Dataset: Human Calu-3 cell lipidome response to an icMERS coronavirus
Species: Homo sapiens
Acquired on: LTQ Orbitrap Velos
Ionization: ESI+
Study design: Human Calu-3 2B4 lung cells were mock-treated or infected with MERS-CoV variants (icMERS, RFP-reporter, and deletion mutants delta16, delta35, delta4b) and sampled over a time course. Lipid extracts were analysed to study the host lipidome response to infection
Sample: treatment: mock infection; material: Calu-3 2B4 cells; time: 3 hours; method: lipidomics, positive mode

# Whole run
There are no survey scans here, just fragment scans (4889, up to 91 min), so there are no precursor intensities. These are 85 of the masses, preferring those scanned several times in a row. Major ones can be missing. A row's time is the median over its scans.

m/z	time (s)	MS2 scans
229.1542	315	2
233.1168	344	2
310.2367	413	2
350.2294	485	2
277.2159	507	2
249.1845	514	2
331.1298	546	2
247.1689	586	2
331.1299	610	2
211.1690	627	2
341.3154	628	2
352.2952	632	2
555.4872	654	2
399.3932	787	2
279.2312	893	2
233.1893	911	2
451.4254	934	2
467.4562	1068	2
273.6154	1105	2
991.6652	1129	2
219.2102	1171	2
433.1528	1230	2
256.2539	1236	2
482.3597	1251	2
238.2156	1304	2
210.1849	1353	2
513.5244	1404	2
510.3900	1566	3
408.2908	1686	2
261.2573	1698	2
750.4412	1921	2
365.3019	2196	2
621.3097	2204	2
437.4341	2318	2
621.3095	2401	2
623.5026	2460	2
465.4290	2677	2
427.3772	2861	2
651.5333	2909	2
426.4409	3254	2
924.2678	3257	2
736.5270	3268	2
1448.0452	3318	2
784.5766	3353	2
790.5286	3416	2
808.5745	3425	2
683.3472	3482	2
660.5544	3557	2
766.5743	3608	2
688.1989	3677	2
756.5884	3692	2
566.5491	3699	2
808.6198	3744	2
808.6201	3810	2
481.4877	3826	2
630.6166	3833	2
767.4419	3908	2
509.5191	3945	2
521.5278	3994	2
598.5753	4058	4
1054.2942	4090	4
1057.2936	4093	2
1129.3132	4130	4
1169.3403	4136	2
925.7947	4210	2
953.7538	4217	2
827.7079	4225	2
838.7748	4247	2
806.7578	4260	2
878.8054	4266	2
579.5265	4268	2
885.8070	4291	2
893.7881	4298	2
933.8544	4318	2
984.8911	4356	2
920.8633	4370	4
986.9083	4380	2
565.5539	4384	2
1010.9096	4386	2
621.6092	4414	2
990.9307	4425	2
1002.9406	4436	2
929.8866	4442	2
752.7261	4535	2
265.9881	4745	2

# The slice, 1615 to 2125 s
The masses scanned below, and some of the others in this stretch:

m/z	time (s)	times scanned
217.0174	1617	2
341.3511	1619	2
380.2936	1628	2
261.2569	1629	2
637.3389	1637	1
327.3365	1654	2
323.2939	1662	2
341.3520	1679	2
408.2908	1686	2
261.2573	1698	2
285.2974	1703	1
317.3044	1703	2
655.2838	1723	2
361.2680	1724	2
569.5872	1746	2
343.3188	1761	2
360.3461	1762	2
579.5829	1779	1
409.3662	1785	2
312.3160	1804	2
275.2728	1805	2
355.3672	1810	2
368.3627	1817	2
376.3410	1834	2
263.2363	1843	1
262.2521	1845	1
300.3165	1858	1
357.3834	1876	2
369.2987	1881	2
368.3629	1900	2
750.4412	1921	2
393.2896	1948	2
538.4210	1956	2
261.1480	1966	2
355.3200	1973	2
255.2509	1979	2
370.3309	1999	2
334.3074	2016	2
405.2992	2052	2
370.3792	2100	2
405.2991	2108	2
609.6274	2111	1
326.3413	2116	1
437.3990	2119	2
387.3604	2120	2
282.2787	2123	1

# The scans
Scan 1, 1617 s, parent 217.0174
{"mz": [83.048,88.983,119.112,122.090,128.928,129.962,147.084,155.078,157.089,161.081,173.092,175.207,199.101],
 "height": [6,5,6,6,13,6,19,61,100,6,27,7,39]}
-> No confident formula. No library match.

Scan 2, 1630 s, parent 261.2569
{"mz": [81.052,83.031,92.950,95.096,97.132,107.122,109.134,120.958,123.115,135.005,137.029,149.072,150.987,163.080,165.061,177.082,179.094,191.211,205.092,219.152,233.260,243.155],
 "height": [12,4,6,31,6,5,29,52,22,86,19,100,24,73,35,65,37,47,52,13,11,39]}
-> The ion is C19H33+. This scan alone may not settle the call. Much of the strong signal is not assigned to this ion.

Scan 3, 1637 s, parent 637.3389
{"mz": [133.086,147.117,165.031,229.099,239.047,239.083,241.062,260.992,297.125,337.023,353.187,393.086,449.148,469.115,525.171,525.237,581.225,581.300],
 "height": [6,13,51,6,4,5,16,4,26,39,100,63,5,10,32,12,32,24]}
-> Fragments with one fitting formula: 147.117 C11H15+, 133.086 C6H13O3+. No confident formula. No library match.

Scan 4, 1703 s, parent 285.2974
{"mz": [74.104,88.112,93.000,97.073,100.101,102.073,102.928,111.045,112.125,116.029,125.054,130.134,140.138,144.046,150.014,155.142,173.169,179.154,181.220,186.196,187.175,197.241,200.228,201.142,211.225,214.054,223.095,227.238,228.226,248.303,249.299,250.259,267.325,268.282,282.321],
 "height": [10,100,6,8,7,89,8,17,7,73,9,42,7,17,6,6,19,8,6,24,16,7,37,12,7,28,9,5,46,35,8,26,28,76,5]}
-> No confident formula. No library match.

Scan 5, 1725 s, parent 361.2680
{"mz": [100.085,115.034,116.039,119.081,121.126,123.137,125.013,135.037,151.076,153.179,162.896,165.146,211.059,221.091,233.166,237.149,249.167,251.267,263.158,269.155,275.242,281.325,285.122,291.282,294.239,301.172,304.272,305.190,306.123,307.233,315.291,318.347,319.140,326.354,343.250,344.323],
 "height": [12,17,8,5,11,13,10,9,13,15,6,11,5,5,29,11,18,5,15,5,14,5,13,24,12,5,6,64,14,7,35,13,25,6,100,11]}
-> Fragments with one fitting formula: 151.076 C9H11O2+, 119.081 C4H11N2O2+. No confident formula. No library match.

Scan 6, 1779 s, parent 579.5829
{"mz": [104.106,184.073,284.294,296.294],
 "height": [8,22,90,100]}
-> C37H75N2O2+; most likely C37H74N2O2 as [M+H]+. No structure assigned. (p = 0.79).
Candidates for C37H74N2O2 [M+H]+, with the chance of each:
  N-[(octadecanoylamino)methyl]octadecanamide, CCCCCCCCCCCCCCCCCC(=O)NCNC(=O)CCCCCCCCCCCCCCCCC: 49%
  CC(C)CCCCCCCCCCCCCCC(=O)NCNC(=O)CCCCCCCCCCCCCCC(C)C: 7%
  not listed: 44%
Annotated peaks:
  104.106 C5H14NO+
  284.294 C18H38NO+
  296.294 C19H38NO+

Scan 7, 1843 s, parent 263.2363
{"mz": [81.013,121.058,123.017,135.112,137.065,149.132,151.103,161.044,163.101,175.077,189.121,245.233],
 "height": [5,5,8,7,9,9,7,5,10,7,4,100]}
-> The ion is C18H31O+. This ion alone may not settle the call. Much of the strong signal is not assigned to this ion.

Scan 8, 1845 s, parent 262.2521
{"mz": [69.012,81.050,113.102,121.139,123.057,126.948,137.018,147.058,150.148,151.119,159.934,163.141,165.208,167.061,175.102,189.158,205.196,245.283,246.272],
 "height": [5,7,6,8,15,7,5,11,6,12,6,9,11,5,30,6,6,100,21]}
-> Ion formula probably C18H32N+. This ion alone may not settle the call. Much of the strong signal is not assigned to this ion.

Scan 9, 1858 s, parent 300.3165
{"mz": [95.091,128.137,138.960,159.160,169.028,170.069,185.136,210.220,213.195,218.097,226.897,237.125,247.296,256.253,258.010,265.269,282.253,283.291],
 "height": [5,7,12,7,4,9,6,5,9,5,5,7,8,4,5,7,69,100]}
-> Precursor loses NH3 to 283.291. No confident formula. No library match.

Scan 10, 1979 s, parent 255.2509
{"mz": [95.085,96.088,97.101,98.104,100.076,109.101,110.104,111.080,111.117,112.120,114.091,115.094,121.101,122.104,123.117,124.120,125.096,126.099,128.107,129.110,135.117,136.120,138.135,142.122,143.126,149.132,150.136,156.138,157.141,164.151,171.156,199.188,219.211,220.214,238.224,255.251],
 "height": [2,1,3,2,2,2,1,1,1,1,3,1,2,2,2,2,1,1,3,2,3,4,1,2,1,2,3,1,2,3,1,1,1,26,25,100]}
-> The ion is C16H32NO+. What was isolated is the M+1 isotope of that ion.

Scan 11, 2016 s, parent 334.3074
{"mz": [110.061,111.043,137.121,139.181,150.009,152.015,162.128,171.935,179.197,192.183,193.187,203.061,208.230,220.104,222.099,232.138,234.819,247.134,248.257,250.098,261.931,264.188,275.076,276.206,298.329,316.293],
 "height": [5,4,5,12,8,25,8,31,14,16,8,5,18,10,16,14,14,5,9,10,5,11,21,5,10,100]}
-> Ion formula probably C20H41NNaO+. This ion alone may not settle the call. Much of the strong signal is not assigned to this ion.

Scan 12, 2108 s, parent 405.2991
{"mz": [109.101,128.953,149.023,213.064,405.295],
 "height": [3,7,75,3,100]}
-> Candidate ion formulas, none certain: C25H41O4+ 0.27. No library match.

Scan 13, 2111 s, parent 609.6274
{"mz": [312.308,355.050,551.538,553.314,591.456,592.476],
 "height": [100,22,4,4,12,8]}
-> Reads as siloxane background ion. This scan alone may not settle the call. (p = 0.93)

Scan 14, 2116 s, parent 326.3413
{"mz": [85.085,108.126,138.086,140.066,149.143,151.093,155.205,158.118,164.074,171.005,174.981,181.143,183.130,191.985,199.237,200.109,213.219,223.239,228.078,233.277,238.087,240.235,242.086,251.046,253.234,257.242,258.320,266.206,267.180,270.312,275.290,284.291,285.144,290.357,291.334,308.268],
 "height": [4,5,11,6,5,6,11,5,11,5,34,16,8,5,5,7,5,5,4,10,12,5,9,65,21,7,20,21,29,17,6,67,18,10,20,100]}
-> The ion is C21H44NO+. This scan alone may not settle the call. Much of the strong signal is not assigned to this ion.

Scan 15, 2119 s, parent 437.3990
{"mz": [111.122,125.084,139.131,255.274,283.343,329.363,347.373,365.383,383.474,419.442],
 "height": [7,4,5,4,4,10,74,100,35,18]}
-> Ion formula probably C28H53O3+. This scan alone may not settle the call. Much of the strong signal is not assigned to this ion.

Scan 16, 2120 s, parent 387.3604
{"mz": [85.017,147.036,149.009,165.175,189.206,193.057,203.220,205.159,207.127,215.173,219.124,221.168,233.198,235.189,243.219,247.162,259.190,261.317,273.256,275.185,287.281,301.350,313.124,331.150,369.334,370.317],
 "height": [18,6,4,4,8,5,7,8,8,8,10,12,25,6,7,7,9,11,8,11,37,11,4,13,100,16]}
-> The ion is C27H47O+. This scan alone may not settle the call. Much of the strong signal is not assigned to this ion.

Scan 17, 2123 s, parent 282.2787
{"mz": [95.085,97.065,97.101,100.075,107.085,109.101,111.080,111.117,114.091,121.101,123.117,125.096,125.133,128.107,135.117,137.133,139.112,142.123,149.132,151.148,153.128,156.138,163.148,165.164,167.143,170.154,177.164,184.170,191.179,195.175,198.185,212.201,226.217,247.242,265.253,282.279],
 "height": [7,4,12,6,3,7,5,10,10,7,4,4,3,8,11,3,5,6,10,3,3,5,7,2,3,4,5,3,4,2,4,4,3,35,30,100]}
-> Tentatively the lipid FA 18:1 amide (C18H35NO, [M+H]+). (p = 0.61).
Annotated peaks:
  95.085 C7H11+ (C11H25NO lost)
  97.065 C6H9O+ (C12H27N lost)
  97.101 C7H13+ (C11H23NO lost)
  100.075 C5H10NO+ (C13H26 lost)
  107.085 C8H11+
  109.101 C8H13+ (C10H23NO lost)
  111.080 C7H11O+ (C11H25N lost)
  111.117 C8H15+ (C10H21NO lost)
  114.091 C6H12NO+ (C12H24 lost)
  121.101 C9H13+
  123.117 C9H15+ (C9H21NO lost)
  125.096 C8H13O+ (C10H23N lost)
  125.133 C9H17+ (C9H19NO lost)
  128.107 C7H14NO+ (C11H22 lost)
  135.117 C10H15+
  137.133 C10H17+ (C8H19NO lost)
  139.112 C9H15O+ (C9H21N lost)
  142.123 C8H16NO+ (C10H20 lost)
  149.132 C11H17+
  151.148 C11H19+ (C7H17NO lost)
  153.128 C10H17O+ (C8H19N lost)
  156.138 C9H18NO+ (C9H18 lost)
  165.164 C12H21+ (C6H15NO lost)
  167.143 C11H19O+ (C7H17N lost)
  170.154 C10H20NO+ (C8H16 lost)
  184.170 C11H22NO+ (C7H14 lost)
  195.175 C13H23O+ (C5H13N lost)
  198.185 C12H24NO+ (C6H12 lost)
  212.201 C13H26NO+ (C5H10 lost)
  226.217 C14H28NO+ (C4H8 lost)
  247.242 C18H31+ (H2O + NH3 lost)
  265.253 C18H33O+ (NH3 lost)
  282.279 C18H36NO+ (precursor)

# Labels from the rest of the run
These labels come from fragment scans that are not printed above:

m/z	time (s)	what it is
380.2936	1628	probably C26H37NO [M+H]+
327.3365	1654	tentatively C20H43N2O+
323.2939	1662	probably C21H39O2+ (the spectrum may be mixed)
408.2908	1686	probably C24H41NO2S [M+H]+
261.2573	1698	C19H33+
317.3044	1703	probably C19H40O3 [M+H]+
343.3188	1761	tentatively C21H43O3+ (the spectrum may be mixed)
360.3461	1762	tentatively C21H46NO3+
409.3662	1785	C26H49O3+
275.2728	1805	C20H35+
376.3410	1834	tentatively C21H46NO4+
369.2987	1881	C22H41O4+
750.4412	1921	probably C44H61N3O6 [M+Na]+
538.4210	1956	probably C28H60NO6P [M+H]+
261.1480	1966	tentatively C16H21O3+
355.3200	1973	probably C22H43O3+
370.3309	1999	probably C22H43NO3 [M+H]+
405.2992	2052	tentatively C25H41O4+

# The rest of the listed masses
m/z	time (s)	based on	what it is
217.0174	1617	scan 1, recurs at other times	unlabelled (perhaps background, or a peak's tail)
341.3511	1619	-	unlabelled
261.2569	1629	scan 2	probably C19H33+ (the spectrum may be mixed)
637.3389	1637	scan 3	unlabelled
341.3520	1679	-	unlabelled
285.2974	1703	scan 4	unlabelled
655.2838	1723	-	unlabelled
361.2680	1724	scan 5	unlabelled
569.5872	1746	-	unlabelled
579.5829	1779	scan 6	probably C37H74N2O2 [M+H]+
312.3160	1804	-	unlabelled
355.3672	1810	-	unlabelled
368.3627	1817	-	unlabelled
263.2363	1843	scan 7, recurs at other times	probably C18H31O+ (the spectrum may be mixed) (perhaps background, or a peak's tail)
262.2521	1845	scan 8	tentatively C18H32N+ (the spectrum may be mixed)
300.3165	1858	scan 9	unlabelled
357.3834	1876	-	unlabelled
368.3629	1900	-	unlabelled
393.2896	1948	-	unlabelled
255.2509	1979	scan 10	perhaps an isotope peak of C16H32NO+
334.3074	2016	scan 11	tentatively C20H41NNaO+ (the spectrum may be mixed)
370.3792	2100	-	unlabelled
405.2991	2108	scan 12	unlabelled
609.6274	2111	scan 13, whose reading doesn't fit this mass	unlabelled
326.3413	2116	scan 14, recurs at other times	probably C21H44NO+ (the spectrum may be mixed) (perhaps background, or a peak's tail)
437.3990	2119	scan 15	tentatively C28H53O3+ (the spectrum may be mixed)
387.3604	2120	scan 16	probably C27H47O+ (the spectrum may be mixed)
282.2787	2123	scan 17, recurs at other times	tentatively FA 18:1 amide, C18H35NO [M+H]+, usually a lab contaminant (perhaps background, or a peak's tail)